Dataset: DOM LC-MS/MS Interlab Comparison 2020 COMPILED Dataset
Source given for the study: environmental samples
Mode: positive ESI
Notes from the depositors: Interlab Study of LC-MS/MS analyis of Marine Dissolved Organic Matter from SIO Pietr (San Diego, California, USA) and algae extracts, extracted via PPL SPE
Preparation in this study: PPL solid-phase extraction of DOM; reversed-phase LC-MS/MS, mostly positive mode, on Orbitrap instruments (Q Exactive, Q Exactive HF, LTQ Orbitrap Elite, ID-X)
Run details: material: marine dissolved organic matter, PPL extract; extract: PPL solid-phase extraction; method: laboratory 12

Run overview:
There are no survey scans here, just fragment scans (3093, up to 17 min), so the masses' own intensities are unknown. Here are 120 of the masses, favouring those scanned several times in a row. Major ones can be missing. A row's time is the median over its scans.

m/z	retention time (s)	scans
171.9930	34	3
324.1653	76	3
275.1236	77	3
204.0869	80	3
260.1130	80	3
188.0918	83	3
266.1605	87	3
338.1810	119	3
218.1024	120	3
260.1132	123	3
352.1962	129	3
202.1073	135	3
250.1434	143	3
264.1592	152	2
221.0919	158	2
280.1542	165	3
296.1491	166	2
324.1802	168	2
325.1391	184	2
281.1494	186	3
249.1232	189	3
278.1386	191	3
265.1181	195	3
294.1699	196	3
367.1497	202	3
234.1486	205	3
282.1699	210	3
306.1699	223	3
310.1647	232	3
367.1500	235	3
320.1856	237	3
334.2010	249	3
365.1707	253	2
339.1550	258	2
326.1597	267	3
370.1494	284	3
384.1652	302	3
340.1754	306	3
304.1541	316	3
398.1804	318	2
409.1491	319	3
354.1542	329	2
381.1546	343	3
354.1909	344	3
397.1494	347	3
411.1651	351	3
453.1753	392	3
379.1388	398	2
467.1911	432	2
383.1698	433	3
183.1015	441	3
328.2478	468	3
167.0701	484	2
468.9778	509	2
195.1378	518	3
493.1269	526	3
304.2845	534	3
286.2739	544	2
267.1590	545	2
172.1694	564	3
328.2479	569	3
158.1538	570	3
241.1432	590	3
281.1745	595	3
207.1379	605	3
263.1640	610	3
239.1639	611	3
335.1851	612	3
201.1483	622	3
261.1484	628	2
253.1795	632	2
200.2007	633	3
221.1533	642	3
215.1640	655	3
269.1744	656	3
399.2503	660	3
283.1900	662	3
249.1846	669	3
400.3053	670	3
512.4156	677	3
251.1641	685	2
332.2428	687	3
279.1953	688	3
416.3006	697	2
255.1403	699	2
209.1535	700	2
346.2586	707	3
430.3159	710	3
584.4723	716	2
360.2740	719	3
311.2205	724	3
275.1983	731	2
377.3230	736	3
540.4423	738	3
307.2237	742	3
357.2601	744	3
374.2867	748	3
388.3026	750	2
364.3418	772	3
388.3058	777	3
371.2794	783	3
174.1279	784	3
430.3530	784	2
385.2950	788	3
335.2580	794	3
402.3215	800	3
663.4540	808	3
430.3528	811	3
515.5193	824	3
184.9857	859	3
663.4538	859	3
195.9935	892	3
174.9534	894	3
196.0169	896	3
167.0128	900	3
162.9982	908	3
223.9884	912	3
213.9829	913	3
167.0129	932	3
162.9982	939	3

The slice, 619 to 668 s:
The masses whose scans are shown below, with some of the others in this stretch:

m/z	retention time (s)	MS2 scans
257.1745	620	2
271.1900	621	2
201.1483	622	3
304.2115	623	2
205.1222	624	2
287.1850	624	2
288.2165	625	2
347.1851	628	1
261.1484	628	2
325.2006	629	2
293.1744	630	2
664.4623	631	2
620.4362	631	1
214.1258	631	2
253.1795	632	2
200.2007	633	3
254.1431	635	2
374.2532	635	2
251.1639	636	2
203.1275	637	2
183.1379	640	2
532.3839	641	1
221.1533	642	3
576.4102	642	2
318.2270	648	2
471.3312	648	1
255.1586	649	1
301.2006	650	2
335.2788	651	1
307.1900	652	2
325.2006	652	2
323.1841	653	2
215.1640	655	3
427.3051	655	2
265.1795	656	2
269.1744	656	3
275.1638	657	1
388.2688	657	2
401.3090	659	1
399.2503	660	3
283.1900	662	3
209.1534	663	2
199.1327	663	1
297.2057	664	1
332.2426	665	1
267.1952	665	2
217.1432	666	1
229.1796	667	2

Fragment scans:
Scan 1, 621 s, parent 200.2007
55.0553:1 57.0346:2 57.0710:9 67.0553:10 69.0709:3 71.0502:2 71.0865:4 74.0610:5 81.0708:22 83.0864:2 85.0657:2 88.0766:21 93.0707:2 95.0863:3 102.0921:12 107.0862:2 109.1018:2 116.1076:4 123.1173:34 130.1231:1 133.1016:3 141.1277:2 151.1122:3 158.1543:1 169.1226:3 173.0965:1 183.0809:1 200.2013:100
C12H26NO+; most likely C12H25NO as [M+H]+. No structure assigned. Confidence 0.94.
Peak formulas, by exact mass:
200.2013 C12H26NO+ precursor
158.1543 C9H20NO+ (C3H6 lost)
141.1277 C9H17O+ (C3H9N lost)
123.1173 C9H15+
116.1076 C6H14NO+ (C6H12 lost)
109.1018 C8H13+
107.0862 C8H11+
102.0921 C5H12NO+ (C7H14 lost)
95.0863 C7H11+
93.0707 C7H9+
88.0766 C4H10NO+
85.0657 C5H9O+
83.0864 C6H11+
81.0708 C6H9+
74.0610 C3H8NO+
71.0865 C5H11+
71.0502 C4H7O+
69.0709 C5H9+
67.0553 C5H7+
57.0710 C4H9+
57.0346 C3H5O+
55.0553 C4H7+

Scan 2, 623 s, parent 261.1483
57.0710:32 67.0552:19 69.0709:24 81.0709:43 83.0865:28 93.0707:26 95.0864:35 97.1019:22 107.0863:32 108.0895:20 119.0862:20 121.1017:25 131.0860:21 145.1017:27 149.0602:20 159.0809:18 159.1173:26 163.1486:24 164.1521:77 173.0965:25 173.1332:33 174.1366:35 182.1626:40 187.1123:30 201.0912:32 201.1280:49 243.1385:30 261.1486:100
The ion is C16H21O3+. Confidence 1.00.
Peak formulas, by exact mass:
261.1486 C16H21O3+ precursor
243.1385 C16H19O2+ (H2O lost)
201.1280 C14H17O+ (C2H4O2 lost)
201.0912 C13H13O2+ (C3H8O lost)
187.1123 C13H15O+ (C3H6O2 lost)
173.1332 C13H17+ (C3H4O3 lost)
173.0965 C12H13O+ (C4H8O2 lost)
163.1486 C12H19+ (C4H2O3 lost)
159.1173 C12H15+
159.0809 C11H11O+
149.0602 C9H9O2+
131.0860 C10H11+
119.0862 C9H11+
107.0863 C8H11+
97.1019 C7H13+
95.0864 C7H11+
93.0707 C7H9+
83.0865 C6H11+
81.0709 C6H9+
69.0709 C5H9+
67.0552 C5H7+
57.0710 C4H9+

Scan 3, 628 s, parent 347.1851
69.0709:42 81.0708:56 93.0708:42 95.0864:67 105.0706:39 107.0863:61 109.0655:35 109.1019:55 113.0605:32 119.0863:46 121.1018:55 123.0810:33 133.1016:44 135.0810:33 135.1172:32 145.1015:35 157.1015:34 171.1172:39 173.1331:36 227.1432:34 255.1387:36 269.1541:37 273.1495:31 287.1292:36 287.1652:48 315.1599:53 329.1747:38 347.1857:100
Tentative composition C20H27O5+. The call may need more than this one scan. Confidence 0.65.
Peak formulas, by exact mass:
347.1857 C20H27O5+ precursor
315.1599 C19H23O4+ (CH4O lost)
287.1652 C18H23O3+ (C2H4O2 lost)
287.1292 C17H19O4+ (C3H8O lost)
273.1495 C17H21O3+ (C3H6O2 lost)
269.1541 C18H21O2+ (C2H6O3 lost)
255.1387 C17H19O2+ (C3H8O3 lost)
227.1432 C16H19O+
173.1331 C13H17+
171.1172 C13H15+
157.1015 C12H13+
135.1172 C10H15+
119.0863 C9H11+
113.0605 C6H9O2+
109.1019 C8H13+
109.0655 C7H9O+
107.0863 C8H11+
105.0706 C8H9+
95.0864 C7H11+
93.0708 C7H9+
81.0708 C6H9+
69.0709 C5H9+

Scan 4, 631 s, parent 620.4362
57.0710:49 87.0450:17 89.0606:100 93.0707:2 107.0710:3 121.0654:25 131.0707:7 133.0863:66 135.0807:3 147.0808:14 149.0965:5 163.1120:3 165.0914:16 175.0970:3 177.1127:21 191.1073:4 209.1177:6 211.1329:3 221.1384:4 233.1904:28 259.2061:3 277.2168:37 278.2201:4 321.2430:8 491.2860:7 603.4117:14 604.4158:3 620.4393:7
C32H62NO10+; most likely C32H58O10 as [M+NH4]+. No structure assigned. Confidence 1.00.
Structure candidates for C32H58O10 [M+NH4]+, most likely first:
48% Igepal CA, CC(C)(C)CC(C)(C)c1ccc(OCCOCCOCCOCCOCCOCCOCCOCCOCCO)cc1
10% CCCCCCCCc1ccc(OCCOCCOCCOCCOCCOCCOCCOCCOCCO)cc1
42% none of these
Peak formulas, by exact mass:
620.4393 C32H62NO10+ precursor
603.4117 C32H59O10+ (NH3 lost)
491.2860 C24H43O10+
321.2430 C20H33O3+
277.2168 C18H29O2+
233.1904 C16H25O+
209.1177 C12H17O3+
177.1127 C8H17O4+
165.0914 C10H13O2+
149.0965 C10H13O+
147.0808 C10H11O+
131.0707 C6H11O3+
121.0654 C8H9O+
89.0606 C4H9O2+
87.0450 C4H7O2+
57.0710 C4H9+

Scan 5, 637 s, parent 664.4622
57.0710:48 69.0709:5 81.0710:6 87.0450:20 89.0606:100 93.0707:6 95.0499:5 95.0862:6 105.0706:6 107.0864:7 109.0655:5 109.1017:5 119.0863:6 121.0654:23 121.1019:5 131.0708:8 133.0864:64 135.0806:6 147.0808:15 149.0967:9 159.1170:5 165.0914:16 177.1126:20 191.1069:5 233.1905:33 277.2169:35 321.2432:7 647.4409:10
C34H66NO11+; most likely C34H62O11 as [M+NH4]+. No structure assigned. Confidence 0.97.
Structure candidates for C34H62O11 [M+NH4]+, most likely first:
48% Oxtoxynol-10, CC(C)(C)CC(C)(C)c1ccc(OCCOCCOCCOCCOCCOCCOCCOCCOCCOCCO)cc1
10% CCCCCCCCc1ccc(OCCOCCOCCOCCOCCOCCOCCOCCOCCOCCO)cc1
42% none of these
Peak formulas, by exact mass:
647.4409 C34H63O11+ (NH3 lost)
321.2432 C20H33O3+
277.2169 C18H29O2+
233.1905 C16H25O+
191.1069 C12H15O2+
177.1126 C8H17O4+
165.0914 C10H13O2+
159.1170 C12H15+
149.0967 C10H13O+
147.0808 C10H11O+
131.0708 C6H11O3+
121.0654 C8H9O+
119.0863 C9H11+
109.1017 C8H13+
109.0655 C7H9O+
107.0864 C8H11+
105.0706 C8H9+
95.0862 C7H11+
95.0499 C6H7O+
93.0707 C7H9+
89.0606 C4H9O2+
87.0450 C4H7O2+
81.0710 C6H9+
69.0709 C5H9+
57.0710 C4H9+

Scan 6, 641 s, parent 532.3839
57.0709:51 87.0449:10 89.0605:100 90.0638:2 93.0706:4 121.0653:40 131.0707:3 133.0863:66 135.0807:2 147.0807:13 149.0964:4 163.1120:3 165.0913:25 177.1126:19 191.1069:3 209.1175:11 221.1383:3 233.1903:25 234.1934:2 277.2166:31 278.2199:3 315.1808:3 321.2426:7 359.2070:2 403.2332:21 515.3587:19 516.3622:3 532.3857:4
C28H54NO8+; most likely C28H50O8 as [M+NH4]+. No structure assigned. Confidence 0.97. Class: Benzene and substituted derivatives.
Structure candidates for C28H50O8 [M+NH4]+, most likely first:
54% CC(C)(C)CC(C)(C)c1ccc(OCCOCCOCCOCCOCCOCCOCCO)cc1
46% none of these
Peak formulas, by exact mass:
532.3857 C28H54NO8+ precursor
515.3587 C28H51O8+ (NH3 lost)
403.2332 C20H35O8+
277.2166 C18H29O2+
233.1903 C16H25O+
209.1175 C12H17O3+
165.0913 C10H13O2+
149.0964 C10H13O+
147.0807 C10H11O+
121.0653 C8H9O+
87.0449 C4H7O2+
57.0709 C4H9+

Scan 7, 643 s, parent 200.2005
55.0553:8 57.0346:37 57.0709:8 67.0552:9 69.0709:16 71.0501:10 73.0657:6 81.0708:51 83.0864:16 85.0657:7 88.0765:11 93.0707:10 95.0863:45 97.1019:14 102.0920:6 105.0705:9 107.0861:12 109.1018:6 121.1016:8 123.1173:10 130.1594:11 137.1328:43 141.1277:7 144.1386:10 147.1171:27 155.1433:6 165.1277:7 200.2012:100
The ion is C12H26NO+. Confidence 1.00.
Peak formulas, by exact mass:
200.2012 C12H26NO+ precursor
155.1433 C10H19O+ (C2H7N lost)
141.1277 C9H17O+ (C3H9N lost)
137.1328 C10H17+
123.1173 C9H15+
109.1018 C8H13+
107.0861 C8H11+
97.1019 C7H13+
95.0863 C7H11+
93.0707 C7H9+
85.0657 C5H9O+
83.0864 C6H11+
81.0708 C6H9+
73.0657 C4H9O+
71.0501 C4H7O+
69.0709 C5H9+
67.0552 C5H7+
57.0709 C4H9+
57.0346 C3H5O+
55.0553 C4H7+

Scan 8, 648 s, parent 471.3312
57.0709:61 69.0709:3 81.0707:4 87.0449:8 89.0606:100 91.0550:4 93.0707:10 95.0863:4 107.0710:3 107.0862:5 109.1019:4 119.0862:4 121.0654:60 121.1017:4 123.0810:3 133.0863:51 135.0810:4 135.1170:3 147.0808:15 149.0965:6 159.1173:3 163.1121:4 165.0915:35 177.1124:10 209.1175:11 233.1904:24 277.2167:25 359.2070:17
C26H47O7+; most likely C26H46O7 as [M+H]+. No structure assigned. Confidence 0.99.
Structure candidates for C26H46O7 [M+H]+, most likely first:
47% CC(C)(C)CC(C)(C)c1ccc(OCCOCCOCCOCCOCCOCCO)cc1
4% CCCCCCCCc1ccc(OCCOCCOCCOCCOCCOCCO)cc1
49% none of these
Peak formulas, by exact mass:
359.2070 C18H31O7+
277.2167 C18H29O2+
233.1904 C16H25O+
209.1175 C12H17O3+
165.0915 C10H13O2+
149.0965 C10H13O+
147.0808 C10H11O+
121.0654 C8H9O+
119.0862 C9H11+
107.0862 C8H11+
95.0863 C7H11+
93.0707 C7H9+
87.0449 C4H7O2+
57.0709 C4H9+

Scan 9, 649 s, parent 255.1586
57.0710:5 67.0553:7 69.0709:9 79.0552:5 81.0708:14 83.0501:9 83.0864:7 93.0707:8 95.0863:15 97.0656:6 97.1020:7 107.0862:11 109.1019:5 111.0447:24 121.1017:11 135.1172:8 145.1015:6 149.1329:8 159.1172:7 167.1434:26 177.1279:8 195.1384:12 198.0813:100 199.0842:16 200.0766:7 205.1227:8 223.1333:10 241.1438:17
C14H23O4+; most likely C14H22O4 as [M+H]+. No structure assigned. Confidence 0.74.
Peak formulas, by exact mass:
241.1438 C13H21O4+ (CH2 lost)
223.1333 C13H19O3+ (CH4O lost)
205.1227 C13H17O2+
195.1384 C12H19O2+ (C2H4O2 lost)
177.1279 C12H17O+ (C2H6O3 lost)
167.1434 C11H19O+ (C3H4O3 lost)
159.1172 C12H15+
149.1329 C11H17+
135.1172 C10H15+
111.0447 C6H7O2+
109.1019 C8H13+
107.0862 C8H11+
97.1020 C7H13+
97.0656 C6H9O+
95.0863 C7H11+
93.0707 C7H9+
83.0864 C6H11+
83.0501 C5H7O+
81.0708 C6H9+
79.0552 C6H7+
69.0709 C5H9+
67.0553 C5H7+
57.0710 C4H9+

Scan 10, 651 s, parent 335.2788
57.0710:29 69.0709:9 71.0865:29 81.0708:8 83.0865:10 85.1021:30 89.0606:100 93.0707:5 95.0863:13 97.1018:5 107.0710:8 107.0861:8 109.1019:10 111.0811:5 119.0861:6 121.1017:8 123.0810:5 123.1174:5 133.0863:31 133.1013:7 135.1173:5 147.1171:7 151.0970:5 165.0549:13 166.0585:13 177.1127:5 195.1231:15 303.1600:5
C18H39O5+; most likely C18H38O5 as [M+H]+. No structure assigned. Confidence 0.96.
Structure candidates for C18H38O5 [M+H]+, most likely first:
49% 2-[2-[2-(2-decoxyethoxy)ethoxy]ethoxy]ethanol, CCCCCCCCCCOCCOCCOCCOCCO
51% none of these
Peak formulas, by exact mass:
195.1231 C8H19O5+
151.0970 C6H15O4+
147.1171 C11H15+
135.1173 C10H15+
123.1174 C9H15+
119.0861 C9H11+
111.0811 C7H11O+
109.1019 C8H13+
107.0861 C8H11+
107.0710 C4H11O3+
97.1018 C7H13+
95.0863 C7H11+
93.0707 C7H9+
85.1021 C6H13+
83.0865 C6H11+
81.0708 C6H9+
71.0865 C5H11+
69.0709 C5H9+
57.0710 C4H9+

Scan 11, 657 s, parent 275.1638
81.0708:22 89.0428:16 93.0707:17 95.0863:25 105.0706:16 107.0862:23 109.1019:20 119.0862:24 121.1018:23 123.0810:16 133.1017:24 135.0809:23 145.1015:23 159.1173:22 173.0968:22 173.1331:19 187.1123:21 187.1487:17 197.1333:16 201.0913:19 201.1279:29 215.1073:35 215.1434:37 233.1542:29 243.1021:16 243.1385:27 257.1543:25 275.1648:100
The ion is C17H23O3+. Confidence 1.00.
Peak formulas, by exact mass:
275.1648 C17H23O3+ precursor
257.1543 C17H21O2+ (H2O lost)
243.1385 C16H19O2+ (CH4O lost)
233.1542 C15H21O2+ (C2H2O lost)
215.1434 C15H19O+ (C2H4O2 lost)
215.1073 C14H15O2+ (C3H8O lost)
201.1279 C14H17O+ (C3H6O2 lost)
201.0913 C13H13O2+ (C4H10O lost)
197.1333 C15H17+ (C2H6O3 lost)
187.1487 C14H19+ (C3H4O3 lost)
187.1123 C13H15O+ (C4H8O2 lost)
173.1331 C13H17+
173.0968 C12H13O+
159.1173 C12H15+
119.0862 C9H11+
109.1019 C8H13+
107.0862 C8H11+
105.0706 C8H9+
95.0863 C7H11+
93.0707 C7H9+
81.0708 C6H9+

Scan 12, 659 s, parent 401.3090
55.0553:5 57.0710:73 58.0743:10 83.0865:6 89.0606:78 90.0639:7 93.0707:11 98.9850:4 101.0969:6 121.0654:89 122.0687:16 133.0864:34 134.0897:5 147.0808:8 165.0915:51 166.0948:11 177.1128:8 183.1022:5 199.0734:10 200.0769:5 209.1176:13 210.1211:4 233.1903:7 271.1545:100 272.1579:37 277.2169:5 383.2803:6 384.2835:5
[M+NH4]+ of C22H38O5, probably Triton X-45(n=4), CC(C)(C)CC(C)(C)c1ccc(OCCOCCOCCOCCO)cc1. What was isolated is the M+1 isotope of that ion. Confidence 0.73.

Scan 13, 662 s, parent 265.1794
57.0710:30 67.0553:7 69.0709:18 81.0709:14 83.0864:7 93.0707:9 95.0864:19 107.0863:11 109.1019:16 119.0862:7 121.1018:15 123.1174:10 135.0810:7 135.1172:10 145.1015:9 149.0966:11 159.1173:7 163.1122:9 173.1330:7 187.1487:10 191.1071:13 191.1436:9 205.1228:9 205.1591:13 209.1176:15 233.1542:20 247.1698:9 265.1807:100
The ion is C16H25O3+. Confidence 1.00.
Peak formulas, by exact mass:
265.1807 C16H25O3+ precursor
247.1698 C16H23O2+ (H2O lost)
233.1542 C15H21O2+ (CH4O lost)
209.1176 C12H17O3+ (C4H8 lost)
205.1591 C14H21O+ (C2H4O2 lost)
205.1228 C13H17O2+ (C3H8O lost)
191.1436 C13H19O+ (C3H6O2 lost)
191.1071 C12H15O2+ (C4H10O lost)
187.1487 C14H19+ (C2H6O3 lost)
173.1330 C13H17+ (C3H8O3 lost)
163.1122 C11H15O+
159.1173 C12H15+
149.0966 C10H13O+
135.1172 C10H15+
123.1174 C9H15+
119.0862 C9H11+
109.1019 C8H13+
107.0863 C8H11+
95.0864 C7H11+
93.0707 C7H9+
83.0864 C6H11+
81.0709 C6H9+
69.0709 C5H9+
67.0553 C5H7+
57.0710 C4H9+

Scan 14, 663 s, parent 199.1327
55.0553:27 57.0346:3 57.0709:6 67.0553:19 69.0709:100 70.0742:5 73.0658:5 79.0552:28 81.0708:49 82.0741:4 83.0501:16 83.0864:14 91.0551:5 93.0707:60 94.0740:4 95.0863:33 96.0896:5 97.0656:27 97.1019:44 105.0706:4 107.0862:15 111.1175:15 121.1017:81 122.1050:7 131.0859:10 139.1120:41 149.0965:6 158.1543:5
The ion is C11H19O3+. Confidence 1.00.
Peak formulas, by exact mass:
149.0965 C10H13O+
139.1120 C9H15O+ (C2H4O2 lost)
131.0859 C10H11+
111.1175 C8H15+ (C3H4O3 lost)
107.0862 C8H11+ (C3H8O3 lost)
97.1019 C7H13+
97.0656 C6H9O+
95.0863 C7H11+
93.0707 C7H9+
91.0551 C7H7+
83.0864 C6H11+
83.0501 C5H7O+
81.0708 C6H9+
79.0552 C6H7+
73.0658 C4H9O+
69.0709 C5H9+
67.0553 C5H7+
57.0709 C4H9+
55.0553 C4H7+

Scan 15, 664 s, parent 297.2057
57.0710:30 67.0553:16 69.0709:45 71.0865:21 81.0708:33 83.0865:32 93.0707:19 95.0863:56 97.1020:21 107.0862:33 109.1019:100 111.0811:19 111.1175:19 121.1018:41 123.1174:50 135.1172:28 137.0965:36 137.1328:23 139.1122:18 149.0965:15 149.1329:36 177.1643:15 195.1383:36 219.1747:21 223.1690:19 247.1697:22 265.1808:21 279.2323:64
The ion is C17H29O4+. Confidence 0.91.
Peak formulas, by exact mass:
265.1808 C16H25O3+ (CH4O lost)
247.1697 C16H23O2+
219.1747 C15H23O+ (C2H6O3 lost)
195.1383 C12H19O2+
177.1643 C13H21+
149.1329 C11H17+
149.0965 C10H13O+
139.1122 C9H15O+
137.1328 C10H17+
137.0965 C9H13O+
135.1172 C10H15+
123.1174 C9H15+
111.1175 C8H15+
111.0811 C7H11O+
109.1019 C8H13+
107.0862 C8H11+
97.1020 C7H13+
95.0863 C7H11+
93.0707 C7H9+
83.0865 C6H11+
81.0708 C6H9+
71.0865 C5H11+
69.0709 C5H9+
67.0553 C5H7+
57.0710 C4H9+

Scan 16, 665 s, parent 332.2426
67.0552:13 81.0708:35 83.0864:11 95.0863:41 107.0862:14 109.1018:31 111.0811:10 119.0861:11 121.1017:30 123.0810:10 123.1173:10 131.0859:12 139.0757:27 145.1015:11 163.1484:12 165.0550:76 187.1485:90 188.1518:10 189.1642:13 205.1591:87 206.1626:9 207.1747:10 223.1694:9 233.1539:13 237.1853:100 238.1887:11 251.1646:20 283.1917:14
C17H34NO5+; most likely C17H30O5 as [M+NH4]+. No structure assigned. Confidence 0.98.
Peak formulas, by exact mass:
283.1917 C16H27O4+
251.1646 C15H23O3+
237.1853 C15H25O2+
233.1539 C15H21O2+
223.1694 C14H23O2+
207.1747 C14H23O+
205.1591 C14H21O+
189.1642 C14H21+
187.1485 C14H19+
165.0550 C9H9O3+
163.1484 C12H19+
139.0757 C8H11O2+
131.0859 C10H11+
123.1173 C9H15+
119.0861 C9H11+
111.0811 C7H11O+
109.1018 C8H13+
107.0862 C8H11+
95.0863 C7H11+
83.0864 C6H11+
81.0708 C6H9+
67.0552 C5H7+

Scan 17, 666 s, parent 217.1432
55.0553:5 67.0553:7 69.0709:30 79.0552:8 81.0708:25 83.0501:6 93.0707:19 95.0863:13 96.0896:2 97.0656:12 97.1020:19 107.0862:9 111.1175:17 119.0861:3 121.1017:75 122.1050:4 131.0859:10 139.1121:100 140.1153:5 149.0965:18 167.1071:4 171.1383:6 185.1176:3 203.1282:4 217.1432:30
Putatively 10-Methoxy-10-oxodecanoic acid (C11H20O4, [M+H]+): COC(=O)CCCCCCCCC(=O)O Shorthand FA 10:1;O2 methyl ester. Isomers are not excluded.
Peak formulas, by exact mass:
217.1432 C11H21O4+ precursor
203.1282 C10H19O4+ (CH2 lost)
185.1176 C10H17O3+ (CH4O lost)
171.1383 C10H19O2+ (CH2O2 lost)
167.1071 C10H15O2+
149.0965 C10H13O+
139.1121 C9H15O+ (C2H6O3 lost)
131.0859 C10H11+
119.0861 C9H11+
111.1175 C8H15+
107.0862 C8H11+
97.1020 C7H13+
97.0656 C6H9O+
95.0863 C7H11+
93.0707 C7H9+
83.0501 C5H7O+
81.0708 C6H9+
79.0552 C6H7+
69.0709 C5H9+
67.0553 C5H7+
55.0553 C4H7+

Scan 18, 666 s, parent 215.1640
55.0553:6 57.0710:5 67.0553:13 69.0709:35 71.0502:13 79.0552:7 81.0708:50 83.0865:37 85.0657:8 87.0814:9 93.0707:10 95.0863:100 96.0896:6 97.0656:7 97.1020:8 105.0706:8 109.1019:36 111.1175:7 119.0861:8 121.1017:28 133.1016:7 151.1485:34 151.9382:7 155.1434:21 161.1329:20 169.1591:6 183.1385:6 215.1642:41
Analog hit: Dodecanedioic acid | O=C(O)CCCCCCCCCCC(=O)O | [M+H-H2O]+ | delta +2.0157 | +H2. 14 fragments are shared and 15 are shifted. That gives C12H23O3+. Most simply two more hydrogens (a reduced form), position undetermined. The scaffold is a hypothesis.
Peak formulas, by exact mass:
215.1642 C12H23O3+ precursor
169.1591 C11H21O+ (CH2O2 lost)
161.1329 C12H17+ (3 H2O lost)
151.1485 C11H19+ (CH2O2 + H2O lost)
119.0861 C9H11+
111.1175 C8H15+
109.1019 C8H13+
105.0706 C8H9+
97.1020 C7H13+
97.0656 C6H9O+
95.0863 C7H11+
93.0707 C7H9+
87.0814 C5H11O+
85.0657 C5H9O+
83.0865 C6H11+
81.0708 C6H9+
79.0552 C6H7+
71.0502 C4H7O+
69.0709 C5H9+
67.0553 C5H7+
57.0710 C4H9+
55.0553 C4H7+

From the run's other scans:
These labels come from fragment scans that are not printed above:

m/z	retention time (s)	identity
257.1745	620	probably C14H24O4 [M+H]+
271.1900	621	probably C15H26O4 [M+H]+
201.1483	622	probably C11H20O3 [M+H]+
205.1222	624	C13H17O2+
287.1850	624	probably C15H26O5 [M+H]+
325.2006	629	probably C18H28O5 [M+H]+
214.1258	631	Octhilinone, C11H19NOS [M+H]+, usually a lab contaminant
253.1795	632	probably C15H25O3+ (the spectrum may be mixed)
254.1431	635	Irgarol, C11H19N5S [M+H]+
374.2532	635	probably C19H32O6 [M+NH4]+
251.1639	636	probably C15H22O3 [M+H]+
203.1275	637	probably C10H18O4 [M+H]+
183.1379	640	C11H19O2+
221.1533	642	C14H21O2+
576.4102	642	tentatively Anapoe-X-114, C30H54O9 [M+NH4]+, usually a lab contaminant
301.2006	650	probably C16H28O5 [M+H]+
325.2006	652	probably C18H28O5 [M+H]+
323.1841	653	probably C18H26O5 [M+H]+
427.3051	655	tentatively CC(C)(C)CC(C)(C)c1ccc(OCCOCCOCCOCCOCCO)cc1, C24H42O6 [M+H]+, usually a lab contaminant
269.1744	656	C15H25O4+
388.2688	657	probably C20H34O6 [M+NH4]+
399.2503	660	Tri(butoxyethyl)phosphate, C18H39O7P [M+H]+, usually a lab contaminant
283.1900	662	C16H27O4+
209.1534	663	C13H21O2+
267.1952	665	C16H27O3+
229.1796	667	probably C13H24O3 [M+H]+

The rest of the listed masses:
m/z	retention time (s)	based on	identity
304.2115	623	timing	probably [M+NH4]+ of the molecule that gives 287.1850 (C15H26O5)
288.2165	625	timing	probably [M+NH4]+ of the molecule that gives 271.1900 (C15H26O4)
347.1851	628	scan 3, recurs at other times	tentatively C20H27O5+ (perhaps background, or a peak's tail)
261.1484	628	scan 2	C16H21O3+
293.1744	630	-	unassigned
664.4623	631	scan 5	probably C34H62O11 [M+NH4]+
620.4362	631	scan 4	probably C32H58O10 [M+NH4]+
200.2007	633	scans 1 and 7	probably C12H25NO [M+H]+
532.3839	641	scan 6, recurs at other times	probably C28H50O8 [M+NH4]+ (perhaps background, or a peak's tail)
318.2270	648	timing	probably [M+NH4]+ of the molecule that gives 301.2006 (C16H28O5)
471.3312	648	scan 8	probably C26H46O7 [M+H]+, in a PEG-type series, so probably a contaminant
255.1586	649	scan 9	probably C14H22O4 [M+H]+
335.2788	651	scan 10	probably C18H38O5 [M+H]+
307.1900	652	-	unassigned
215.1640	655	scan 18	C12H23O3+
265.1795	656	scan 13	C16H25O3+
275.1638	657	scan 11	C17H23O3+
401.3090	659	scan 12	perhaps an isotope peak of C22H42NO5+
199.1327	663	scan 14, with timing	probably [M+H-H2O]+ of the molecule that gives 217.1432 (putatively 10-Methoxy-10-oxodecanoic acid), usually a lab contaminant
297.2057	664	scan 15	C17H29O4+
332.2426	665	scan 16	probably C17H30O5 [M+NH4]+
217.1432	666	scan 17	putatively 10-Methoxy-10-oxodecanoic acid, C11H20O4 [M+H]+, usually a lab contaminant

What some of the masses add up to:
- At 621 s, 2 masses probably come from one molecule, C15H26O4: 271.1900 [M+H]+ and 288.2165 [M+NH4]+.
- At 624 s, 2 masses probably come from one molecule, C15H26O5: 287.1850 [M+H]+ and 304.2115 [M+NH4]+.
- At 650 s, 2 masses probably come from one molecule, C16H28O5: 301.2006 [M+H]+ and 318.2270 [M+NH4]+.
- At 666 s, 2 masses probably come from one molecule, putatively 10-Methoxy-10-oxodecanoic acid (C11H20O4), usually a lab contaminant: 217.1432 [M+H]+ and 199.1327 [M+H-H2O]+.